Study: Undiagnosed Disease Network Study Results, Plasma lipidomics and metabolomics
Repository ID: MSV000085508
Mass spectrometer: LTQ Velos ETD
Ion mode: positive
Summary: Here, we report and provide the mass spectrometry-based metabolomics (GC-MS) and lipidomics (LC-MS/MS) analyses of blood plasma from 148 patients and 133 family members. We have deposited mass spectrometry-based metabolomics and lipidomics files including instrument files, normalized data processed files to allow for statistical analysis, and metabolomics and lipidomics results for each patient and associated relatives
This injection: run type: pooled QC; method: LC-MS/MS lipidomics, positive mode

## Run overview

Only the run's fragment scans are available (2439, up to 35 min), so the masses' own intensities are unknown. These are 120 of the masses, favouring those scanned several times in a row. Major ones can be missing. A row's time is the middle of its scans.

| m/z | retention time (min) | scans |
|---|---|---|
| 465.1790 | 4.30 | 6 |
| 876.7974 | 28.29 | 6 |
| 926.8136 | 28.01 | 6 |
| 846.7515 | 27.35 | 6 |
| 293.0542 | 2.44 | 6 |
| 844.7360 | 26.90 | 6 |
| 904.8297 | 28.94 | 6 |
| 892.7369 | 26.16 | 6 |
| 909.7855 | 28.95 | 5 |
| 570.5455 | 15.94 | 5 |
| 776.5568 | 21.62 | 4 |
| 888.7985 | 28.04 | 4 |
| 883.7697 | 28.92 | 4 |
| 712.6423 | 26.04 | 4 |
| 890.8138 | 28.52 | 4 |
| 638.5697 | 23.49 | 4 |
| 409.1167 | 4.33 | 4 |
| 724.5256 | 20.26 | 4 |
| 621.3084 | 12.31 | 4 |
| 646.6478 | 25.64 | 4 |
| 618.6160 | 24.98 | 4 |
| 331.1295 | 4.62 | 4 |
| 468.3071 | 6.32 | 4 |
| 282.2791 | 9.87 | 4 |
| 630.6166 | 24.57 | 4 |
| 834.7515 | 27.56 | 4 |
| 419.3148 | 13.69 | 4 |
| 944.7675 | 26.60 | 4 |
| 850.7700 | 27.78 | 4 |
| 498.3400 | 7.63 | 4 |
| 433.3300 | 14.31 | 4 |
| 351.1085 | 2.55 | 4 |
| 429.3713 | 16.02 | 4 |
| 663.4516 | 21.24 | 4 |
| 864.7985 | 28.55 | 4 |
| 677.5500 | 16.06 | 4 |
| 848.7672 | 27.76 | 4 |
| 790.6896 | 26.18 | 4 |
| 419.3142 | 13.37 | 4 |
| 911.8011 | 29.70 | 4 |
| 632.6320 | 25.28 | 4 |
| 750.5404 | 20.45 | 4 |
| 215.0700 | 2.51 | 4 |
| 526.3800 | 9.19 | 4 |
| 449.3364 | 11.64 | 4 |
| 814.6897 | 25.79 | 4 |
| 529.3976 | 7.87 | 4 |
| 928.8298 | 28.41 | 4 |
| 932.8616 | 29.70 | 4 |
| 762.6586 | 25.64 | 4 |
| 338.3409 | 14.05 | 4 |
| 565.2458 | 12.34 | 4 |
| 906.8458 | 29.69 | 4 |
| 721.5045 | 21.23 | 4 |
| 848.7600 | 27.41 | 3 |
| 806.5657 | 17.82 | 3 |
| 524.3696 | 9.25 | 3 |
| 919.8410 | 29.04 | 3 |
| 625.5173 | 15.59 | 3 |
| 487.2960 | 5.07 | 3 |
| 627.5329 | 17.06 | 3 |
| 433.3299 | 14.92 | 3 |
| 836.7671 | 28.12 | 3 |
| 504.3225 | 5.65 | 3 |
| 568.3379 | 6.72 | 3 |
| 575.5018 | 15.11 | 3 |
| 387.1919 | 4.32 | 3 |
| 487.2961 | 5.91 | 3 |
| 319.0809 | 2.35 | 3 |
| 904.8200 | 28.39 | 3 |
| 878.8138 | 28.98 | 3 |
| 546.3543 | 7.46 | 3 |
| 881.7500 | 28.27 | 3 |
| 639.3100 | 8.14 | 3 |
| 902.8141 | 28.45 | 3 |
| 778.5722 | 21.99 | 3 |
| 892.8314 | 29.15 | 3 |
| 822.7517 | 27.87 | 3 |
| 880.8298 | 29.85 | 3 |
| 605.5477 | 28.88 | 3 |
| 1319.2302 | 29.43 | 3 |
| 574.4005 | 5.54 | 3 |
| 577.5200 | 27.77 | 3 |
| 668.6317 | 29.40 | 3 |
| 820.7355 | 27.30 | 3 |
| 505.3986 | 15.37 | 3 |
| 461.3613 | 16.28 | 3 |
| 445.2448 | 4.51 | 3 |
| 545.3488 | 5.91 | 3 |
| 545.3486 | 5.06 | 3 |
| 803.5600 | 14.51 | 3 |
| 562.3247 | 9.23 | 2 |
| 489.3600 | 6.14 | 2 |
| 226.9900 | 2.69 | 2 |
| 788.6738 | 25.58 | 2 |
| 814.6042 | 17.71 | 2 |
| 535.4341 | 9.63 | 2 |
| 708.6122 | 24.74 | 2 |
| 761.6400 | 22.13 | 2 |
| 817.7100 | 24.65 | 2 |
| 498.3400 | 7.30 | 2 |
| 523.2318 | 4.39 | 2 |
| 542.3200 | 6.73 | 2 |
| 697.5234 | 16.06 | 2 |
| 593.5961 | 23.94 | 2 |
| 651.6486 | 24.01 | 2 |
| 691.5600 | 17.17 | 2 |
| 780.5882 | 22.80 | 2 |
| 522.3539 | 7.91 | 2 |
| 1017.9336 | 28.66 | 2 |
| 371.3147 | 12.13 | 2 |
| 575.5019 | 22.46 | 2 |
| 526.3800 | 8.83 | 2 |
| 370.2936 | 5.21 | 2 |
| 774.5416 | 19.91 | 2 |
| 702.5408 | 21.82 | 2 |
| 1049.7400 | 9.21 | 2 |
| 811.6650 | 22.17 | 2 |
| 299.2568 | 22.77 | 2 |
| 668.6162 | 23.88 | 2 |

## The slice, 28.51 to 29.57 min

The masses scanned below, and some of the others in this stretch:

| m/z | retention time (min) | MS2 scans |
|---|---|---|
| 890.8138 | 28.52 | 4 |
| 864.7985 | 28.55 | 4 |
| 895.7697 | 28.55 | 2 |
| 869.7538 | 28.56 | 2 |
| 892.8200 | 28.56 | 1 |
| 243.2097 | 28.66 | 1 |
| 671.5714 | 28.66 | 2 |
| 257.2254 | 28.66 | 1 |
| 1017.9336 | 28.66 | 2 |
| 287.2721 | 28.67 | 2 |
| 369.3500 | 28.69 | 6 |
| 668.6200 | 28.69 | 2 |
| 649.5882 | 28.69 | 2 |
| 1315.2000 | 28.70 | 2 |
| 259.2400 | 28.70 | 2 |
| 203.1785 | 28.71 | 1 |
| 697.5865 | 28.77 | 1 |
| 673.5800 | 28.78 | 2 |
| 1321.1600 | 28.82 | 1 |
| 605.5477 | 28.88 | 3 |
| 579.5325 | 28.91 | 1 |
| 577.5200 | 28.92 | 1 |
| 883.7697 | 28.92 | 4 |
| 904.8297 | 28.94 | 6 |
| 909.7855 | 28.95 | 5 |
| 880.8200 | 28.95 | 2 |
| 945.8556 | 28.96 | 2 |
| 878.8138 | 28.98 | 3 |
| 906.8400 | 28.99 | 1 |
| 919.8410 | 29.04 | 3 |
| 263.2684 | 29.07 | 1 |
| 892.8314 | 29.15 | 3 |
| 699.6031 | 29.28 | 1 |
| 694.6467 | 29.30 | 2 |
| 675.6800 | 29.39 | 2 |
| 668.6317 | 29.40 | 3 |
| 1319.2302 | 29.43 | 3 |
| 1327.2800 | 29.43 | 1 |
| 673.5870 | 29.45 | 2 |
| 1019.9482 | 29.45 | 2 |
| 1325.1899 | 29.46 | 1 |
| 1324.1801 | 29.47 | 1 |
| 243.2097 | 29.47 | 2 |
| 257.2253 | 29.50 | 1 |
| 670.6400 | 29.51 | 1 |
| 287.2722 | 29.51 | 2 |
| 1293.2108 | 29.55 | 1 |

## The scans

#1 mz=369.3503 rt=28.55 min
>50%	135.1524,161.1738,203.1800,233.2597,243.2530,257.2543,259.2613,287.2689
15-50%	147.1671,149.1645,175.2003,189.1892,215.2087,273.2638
Ion formula C27H45+; adduct and structure open. A better scan would help confirm this. Much of the strong signal is not assigned to this ion.

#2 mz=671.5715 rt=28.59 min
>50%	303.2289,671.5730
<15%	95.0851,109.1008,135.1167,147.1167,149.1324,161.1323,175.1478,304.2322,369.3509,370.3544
A weak lead: CE 18:2, C45H76O2, [M+Na]+. (p = 0.57).
Assigned peaks: 147.1167 C11H15+; 161.1323 C12H17+; 303.2289 C18H32NaO2+; 369.3509 C27H45+; 671.5730 precursor

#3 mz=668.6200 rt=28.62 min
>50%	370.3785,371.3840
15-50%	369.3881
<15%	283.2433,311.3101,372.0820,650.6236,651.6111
Best ion formula, uncertain: C41H82NO5+. A better scan would help confirm this.

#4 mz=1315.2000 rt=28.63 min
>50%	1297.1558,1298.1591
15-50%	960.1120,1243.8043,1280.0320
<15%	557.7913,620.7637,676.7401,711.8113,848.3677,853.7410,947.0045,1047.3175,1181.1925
Ion formula C90H156NO4+; adduct and structure open. Another ion of the same compound would help confirm this.

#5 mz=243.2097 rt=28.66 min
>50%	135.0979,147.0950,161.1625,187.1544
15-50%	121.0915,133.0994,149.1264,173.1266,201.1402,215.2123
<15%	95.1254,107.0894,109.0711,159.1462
Ion formula C18H27+; adduct and structure open. A better scan would help confirm this. Much of the strong signal is not assigned to this ion.

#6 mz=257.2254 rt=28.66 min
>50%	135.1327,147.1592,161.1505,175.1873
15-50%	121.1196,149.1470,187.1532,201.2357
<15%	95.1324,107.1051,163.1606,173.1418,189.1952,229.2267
Ion formula C19H29+; adduct and structure open. A better scan would help confirm this. Much of the strong signal is not assigned to this ion.

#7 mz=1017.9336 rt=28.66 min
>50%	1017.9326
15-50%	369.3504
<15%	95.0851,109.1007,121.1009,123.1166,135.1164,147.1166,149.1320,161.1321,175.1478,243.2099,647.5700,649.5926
By mass alone: 161.1321 C12H17+, 149.1320 C11H17+, 147.1166 C11H15+, 135.1164 C10H15+, 123.1166 C9H15+, 121.1009 C9H13+, 109.1007 C8H13+, 95.0851 C7H11+.

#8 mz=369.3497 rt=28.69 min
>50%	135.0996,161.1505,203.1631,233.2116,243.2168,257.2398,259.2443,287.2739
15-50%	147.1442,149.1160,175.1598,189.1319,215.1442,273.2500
Best ion formula, uncertain: C27H45+. A better scan would help confirm this. Much of the strong signal is not assigned to this ion.

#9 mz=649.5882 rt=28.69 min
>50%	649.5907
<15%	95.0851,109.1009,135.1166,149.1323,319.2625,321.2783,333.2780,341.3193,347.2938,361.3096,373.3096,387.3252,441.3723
Appears at about the same time as scan 2, and together they fit one molecule, C45H76O2, as [M+Na]+ there and [M+H]+ here. A weak lead: CE 18:2, C45H76O2, [M+H]+. (p = 0.51).
Assigned peaks: 95.0851 C7H11+; 109.1009 C8H13+; 135.1166 C10H15+; 149.1323 C11H17+; 319.2625 C21H35O2+; 321.2783 C21H37O2+; 333.2780 C22H37O2+; 341.3193 C25H41+; 347.2938 C23H39O2+; 361.3096 C24H41O2+; 373.3096 C25H41O2+; 387.3252 C26H43O2+; 441.3723 C30H49O2+; 649.5907 precursor

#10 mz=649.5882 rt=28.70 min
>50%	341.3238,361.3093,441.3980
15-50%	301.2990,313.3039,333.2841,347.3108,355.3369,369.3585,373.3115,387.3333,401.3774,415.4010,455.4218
Elutes with scan 2, and together they fit one molecule, C45H76O2, as [M+Na]+ there and [M+H]+ here. That would make the ion C45H77O2+.

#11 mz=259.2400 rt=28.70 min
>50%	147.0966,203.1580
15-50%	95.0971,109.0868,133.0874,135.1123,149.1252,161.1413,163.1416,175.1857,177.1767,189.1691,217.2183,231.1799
Unassigned.

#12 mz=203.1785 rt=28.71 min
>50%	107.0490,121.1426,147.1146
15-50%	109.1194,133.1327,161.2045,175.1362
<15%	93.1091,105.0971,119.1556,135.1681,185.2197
Best ion formula, uncertain: C15H23+. A better scan would help confirm this. Much of the strong signal is not assigned to this ion.

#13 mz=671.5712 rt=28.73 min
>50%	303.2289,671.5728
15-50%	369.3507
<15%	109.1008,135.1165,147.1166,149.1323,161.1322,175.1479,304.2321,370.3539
A weak lead: CE 18:2, C45H76O2, [M+Na]+. (p = 0.58).
Assigned peaks: 147.1166 C11H15+; 161.1322 C12H17+; 303.2289 C18H32NaO2+; 369.3507 C27H45+; 671.5728 precursor

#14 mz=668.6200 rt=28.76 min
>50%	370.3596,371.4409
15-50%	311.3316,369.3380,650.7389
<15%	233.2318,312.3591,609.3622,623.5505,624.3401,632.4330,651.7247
Best ion formula, uncertain: C41H82NO5+. A better scan would help confirm this. Much of the strong signal is not assigned to this ion.

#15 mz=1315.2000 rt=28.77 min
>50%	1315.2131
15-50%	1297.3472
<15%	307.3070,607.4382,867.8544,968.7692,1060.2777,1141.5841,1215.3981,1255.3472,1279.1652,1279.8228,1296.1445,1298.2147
Ion formula C90H156NO4+; adduct and structure open. Another ion of the same compound would help confirm this.

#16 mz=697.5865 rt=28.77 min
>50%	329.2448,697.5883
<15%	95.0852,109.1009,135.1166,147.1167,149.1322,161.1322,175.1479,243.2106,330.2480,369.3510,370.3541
C47H78NaO2+; most likely C47H78O2 as [M+Na]+. No structure assigned. (p = 0.94). Likely class: Steroids and steroid derivatives.
Assigned peaks: 147.1167 C11H15+; 161.1322 C12H17+; 329.2448 C20H34NaO2+; 369.3510 C27H45+; 697.5883 precursor

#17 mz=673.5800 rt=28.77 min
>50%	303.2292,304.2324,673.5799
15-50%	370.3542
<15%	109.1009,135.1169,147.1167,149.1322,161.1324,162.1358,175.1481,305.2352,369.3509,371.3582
Best ion formula, uncertain: C45H76NaO2+. What was isolated is the M+2 isotope of that ion.

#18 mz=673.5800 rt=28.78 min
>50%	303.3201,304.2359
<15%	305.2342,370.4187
Best ion formula, uncertain: C45H76NaO2+. What was isolated is the M+2 isotope of that ion.

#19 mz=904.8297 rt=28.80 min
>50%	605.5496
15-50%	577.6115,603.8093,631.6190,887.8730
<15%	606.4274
C57H110NO6+; most likely C57H106O6 as [M+NH4]+. No structure assigned.

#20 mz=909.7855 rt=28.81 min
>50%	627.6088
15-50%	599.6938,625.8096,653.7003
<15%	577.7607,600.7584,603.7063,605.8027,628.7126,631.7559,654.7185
Comes out with scan 19, and together they fit one molecule, C57H106O6, as [M+NH4]+ there and [M+Na]+ here. That would make the ion C57H106NaO6+.

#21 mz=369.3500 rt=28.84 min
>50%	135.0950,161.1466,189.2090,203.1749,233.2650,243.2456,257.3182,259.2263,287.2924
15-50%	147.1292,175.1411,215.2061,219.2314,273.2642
Best ion formula, uncertain: C27H45+. A better scan would help confirm this. Much of the strong signal is not assigned to this ion.

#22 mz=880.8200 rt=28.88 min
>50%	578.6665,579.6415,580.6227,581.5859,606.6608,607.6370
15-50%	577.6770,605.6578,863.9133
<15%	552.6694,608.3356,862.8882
Best ion formula, uncertain: C55H108NO6+. What was isolated is the M+2 isotope of that ion.

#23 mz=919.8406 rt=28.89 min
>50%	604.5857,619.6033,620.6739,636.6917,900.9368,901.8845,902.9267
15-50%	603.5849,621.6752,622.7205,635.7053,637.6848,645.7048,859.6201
Best ion formula, uncertain: C57H111N2O6+. Another ion of the same compound would help confirm this.

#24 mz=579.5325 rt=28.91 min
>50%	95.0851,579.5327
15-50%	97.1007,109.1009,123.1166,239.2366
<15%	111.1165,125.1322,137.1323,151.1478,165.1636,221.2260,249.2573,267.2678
Best ion formula, uncertain: C37H71O4+.
Assigned peaks: 95.0851 C7H11+; 97.1007 C7H13+; 109.1009 C8H13+; 111.1165 C8H15+; 123.1166 C9H15+; 125.1322 C9H17+; 137.1323 C10H17+; 151.1478 C11H19+; 165.1636 C12H21+; 221.2260 C16H29+; 239.2366 C16H31O+; 249.2573 C18H33+; 267.2678 C18H35O+; 579.5327 precursor

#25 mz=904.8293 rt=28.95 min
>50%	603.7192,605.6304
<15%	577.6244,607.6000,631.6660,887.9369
Best ion formula, uncertain: C57H110NO6+.

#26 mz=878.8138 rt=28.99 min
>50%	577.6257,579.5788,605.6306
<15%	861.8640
Best ion formula, uncertain: C55H108NO6+.

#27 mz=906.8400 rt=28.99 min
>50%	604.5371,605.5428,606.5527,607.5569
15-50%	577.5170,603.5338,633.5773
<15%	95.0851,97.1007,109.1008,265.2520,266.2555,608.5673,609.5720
Best ion formula, uncertain: C57H110NO6+. What was isolated is the M+2 isotope of that ion.

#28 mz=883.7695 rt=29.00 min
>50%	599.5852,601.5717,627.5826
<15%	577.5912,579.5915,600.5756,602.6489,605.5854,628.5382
Ion formula C55H104NaO6+; adduct and structure open. A better scan would help confirm this.

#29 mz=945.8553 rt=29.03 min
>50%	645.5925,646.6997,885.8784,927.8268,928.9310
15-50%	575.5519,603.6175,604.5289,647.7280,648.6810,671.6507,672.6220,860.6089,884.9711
Best ion formula, uncertain: C59H113N2O6+. Another ion of the same compound would help confirm this. (p = 0.71).
Assigned peaks: 575.5519 C37H71N2O2+; 603.6175 C40H79N2O+; 604.5289 C38H70NO4+; 645.5925 C41H77N2O3+; 671.6507 C42H87O5+; 927.8268 C59H109NO6+•

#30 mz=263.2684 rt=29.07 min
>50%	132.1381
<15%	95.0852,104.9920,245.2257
Best ion formula, uncertain: C14H35N2O2+. (p = 0.74).
Assigned peaks: 132.1381 C7H18NO+ loss of C7H17NO

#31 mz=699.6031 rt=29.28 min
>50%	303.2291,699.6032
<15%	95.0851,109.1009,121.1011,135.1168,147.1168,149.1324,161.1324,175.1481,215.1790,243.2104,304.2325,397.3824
Likely SE 29:1/18:2, CCCCCC=CCC=CCCCCCCCC(=O)OC1CCC2(C)C(=CCC3C2CCC2(C)C(C(C)CCC(CC)C(C)C)CCC32)C1 or a close isomer (C47H80O2, [M+Na]+). (p = 0.78).
Assigned peaks: 147.1168 C11H15+; 161.1324 C12H17+; 303.2291 C18H32NaO2+; 397.3824 C29H49+; 699.6032 precursor

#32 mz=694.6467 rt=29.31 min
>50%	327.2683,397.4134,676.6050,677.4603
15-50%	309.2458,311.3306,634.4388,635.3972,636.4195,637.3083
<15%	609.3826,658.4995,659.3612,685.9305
Appears at about the same time as scan 31, and together they fit one molecule, C47H80O2, as [M+Na]+ there and [M+NH4]+ here. That would make the ion C47H84NO2+.

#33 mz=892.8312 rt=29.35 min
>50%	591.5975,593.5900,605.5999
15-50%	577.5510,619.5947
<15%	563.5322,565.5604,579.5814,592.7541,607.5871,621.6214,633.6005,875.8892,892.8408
Best ion formula, uncertain: C56H110NO6+. A better scan would help confirm this.

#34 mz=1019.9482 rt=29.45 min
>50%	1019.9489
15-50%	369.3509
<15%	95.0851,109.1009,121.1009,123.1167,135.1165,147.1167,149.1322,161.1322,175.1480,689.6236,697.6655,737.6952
C72H123O2+; most likely C72H122O2 as [M+H]+. No structure assigned. A better scan would help confirm this. (p = 0.71).
Candidates for C72H122O2 [M+H]+, with the chance of each: CC(C)CCCC(C)C1CCC2C3CC=C4CC(CCCCCCCCC=CCCCCCCCC(=O)OC5CCC6(C)C(=CCC7C6CCC6(C)C(C(C)CCCC(C)C)CCC76)C5)CCC4(C)C3CCC12C: 0.25; none of these: 0.75
Assigned peaks: 95.0851 C7H11+; 109.1009 C8H13+; 121.1009 C9H13+; 123.1167 C9H15+; 135.1165 C10H15+; 147.1167 C11H15+; 149.1322 C11H17+; 161.1322 C12H17+; 175.1480 C13H19+; 369.3509 C27H45+; 689.6236 C48H81O2+; 697.6655 C51H85+; 737.6952 C54H89+; 1019.9489 precursor

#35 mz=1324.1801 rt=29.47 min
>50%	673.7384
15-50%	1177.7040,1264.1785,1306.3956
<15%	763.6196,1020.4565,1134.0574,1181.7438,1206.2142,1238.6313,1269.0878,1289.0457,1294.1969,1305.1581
Best ion formula, uncertain: C90H156NaO4+. Another ion of the same compound would help confirm this.

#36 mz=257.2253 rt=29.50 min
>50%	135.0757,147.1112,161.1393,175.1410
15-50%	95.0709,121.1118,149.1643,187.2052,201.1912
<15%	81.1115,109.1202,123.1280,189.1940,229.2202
Ion formula C19H29+; adduct and structure open. A better scan would help confirm this. Much of the strong signal is not assigned to this ion.

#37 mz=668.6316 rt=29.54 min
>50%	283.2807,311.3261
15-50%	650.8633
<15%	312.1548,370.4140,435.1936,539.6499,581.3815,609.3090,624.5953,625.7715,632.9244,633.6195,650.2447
Best ion formula, uncertain: C45H82NO2+. A better scan would help confirm this.

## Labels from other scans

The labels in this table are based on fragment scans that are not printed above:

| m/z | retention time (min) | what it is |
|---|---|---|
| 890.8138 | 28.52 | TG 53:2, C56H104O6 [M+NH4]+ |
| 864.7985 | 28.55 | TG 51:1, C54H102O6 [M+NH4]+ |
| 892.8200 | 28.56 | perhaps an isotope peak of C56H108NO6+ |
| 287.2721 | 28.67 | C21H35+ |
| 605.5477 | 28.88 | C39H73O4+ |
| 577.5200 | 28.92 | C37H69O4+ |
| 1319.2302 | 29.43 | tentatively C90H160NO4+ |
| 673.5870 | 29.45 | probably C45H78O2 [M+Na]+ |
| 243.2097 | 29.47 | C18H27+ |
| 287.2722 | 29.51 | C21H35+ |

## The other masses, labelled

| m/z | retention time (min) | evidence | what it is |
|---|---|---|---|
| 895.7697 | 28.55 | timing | probably [M+Na]+ of the molecule that gives 890.8138 (TG 53:2) |
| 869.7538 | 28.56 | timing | probably [M+Na]+ of the molecule that gives 864.7985 (TG 51:1) |
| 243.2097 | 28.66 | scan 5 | probably C18H27+ (the spectrum may be mixed) |
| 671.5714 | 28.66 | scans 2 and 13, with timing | probably [M+Na]+ of the molecule that gives 649.5882 (tentatively CE 18:2) |
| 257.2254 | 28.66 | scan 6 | probably C19H29+ (the spectrum may be mixed) |
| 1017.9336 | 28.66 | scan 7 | unknown |
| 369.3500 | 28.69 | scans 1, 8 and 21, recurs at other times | probably C27H45+ (the spectrum may be mixed) (perhaps background, or a peak's tail) |
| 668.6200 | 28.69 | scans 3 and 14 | tentatively C41H82NO5+ |
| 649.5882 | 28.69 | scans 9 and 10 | tentatively CE 18:2, C45H76O2 [M+H]+ |
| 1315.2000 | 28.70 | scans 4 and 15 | probably C90H156NO4+ |
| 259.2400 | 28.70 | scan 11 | unknown |
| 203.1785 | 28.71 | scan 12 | tentatively C15H23+ (the spectrum may be mixed) |
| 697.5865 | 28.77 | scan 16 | probably C47H78O2 [M+Na]+ |
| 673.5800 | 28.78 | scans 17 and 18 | perhaps an isotope peak of C45H76NaO2+ |
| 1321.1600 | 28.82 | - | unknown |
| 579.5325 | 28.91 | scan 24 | tentatively C37H71O4+ |
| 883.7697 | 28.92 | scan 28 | probably C55H104NaO6+ |
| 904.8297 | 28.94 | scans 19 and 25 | probably C57H106O6 [M+NH4]+ |
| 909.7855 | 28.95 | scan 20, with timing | probably [M+Na]+ of the molecule that gives 904.8297 (C57H106O6) |
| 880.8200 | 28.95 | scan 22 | perhaps an isotope peak of C55H108NO6+ |
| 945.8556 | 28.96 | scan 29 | tentatively C59H113N2O6+ |
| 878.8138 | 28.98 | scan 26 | tentatively C55H108NO6+ |
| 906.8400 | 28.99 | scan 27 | perhaps an isotope peak of C57H110NO6+ |
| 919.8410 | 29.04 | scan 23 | tentatively C57H111N2O6+ |
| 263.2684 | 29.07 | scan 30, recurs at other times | tentatively C14H35N2O2+ (perhaps background, or a peak's tail) |
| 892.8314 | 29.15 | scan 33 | tentatively C56H110NO6+ |
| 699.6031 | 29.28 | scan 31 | likely SE 29:1/18:2 or an isomer, C47H80O2 [M+Na]+ |
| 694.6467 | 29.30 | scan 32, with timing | probably [M+NH4]+ of the molecule that gives 699.6031 (likely SE 29:1/18:2 or an isomer) |
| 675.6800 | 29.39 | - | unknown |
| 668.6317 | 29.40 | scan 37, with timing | probably [M+NH4]+ of the molecule that gives 673.5870 (C45H78O2) |
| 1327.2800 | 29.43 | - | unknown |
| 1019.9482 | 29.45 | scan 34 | probably C72H122O2 [M+H]+ |
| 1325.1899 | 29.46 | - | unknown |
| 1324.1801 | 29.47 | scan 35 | tentatively C90H156NaO4+ |
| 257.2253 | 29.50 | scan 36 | probably C19H29+ (the spectrum may be mixed) |
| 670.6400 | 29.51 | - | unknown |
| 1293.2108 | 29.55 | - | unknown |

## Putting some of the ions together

- At 28.52 min, 2 masses probably come from one molecule, TG 53:2 (C56H104O6): 890.8138 [M+NH4]+ and 895.7697 [M+Na]+.
- At 28.55 min, 2 masses probably come from one molecule, TG 51:1 (C54H102O6): 864.7985 [M+NH4]+ and 869.7538 [M+Na]+.
- At 28.69 min, 2 masses probably come from one molecule, tentatively CE 18:2 (C45H76O2): 649.5882 [M+H]+ and 671.5714 [M+Na]+.
- At 28.94 min, 2 masses probably come from one molecule, C57H106O6: 904.8297 [M+NH4]+ and 909.7855 [M+Na]+.
- At 29.28 min, 2 masses probably come from one molecule, likely SE 29:1/18:2 or an isomer (C47H80O2): 699.6031 [M+Na]+ and 694.6467 [M+NH4]+.
- At 29.45 min, 2 masses probably come from one molecule, C45H78O2: 673.5870 [M+Na]+ and 668.6317 [M+NH4]+.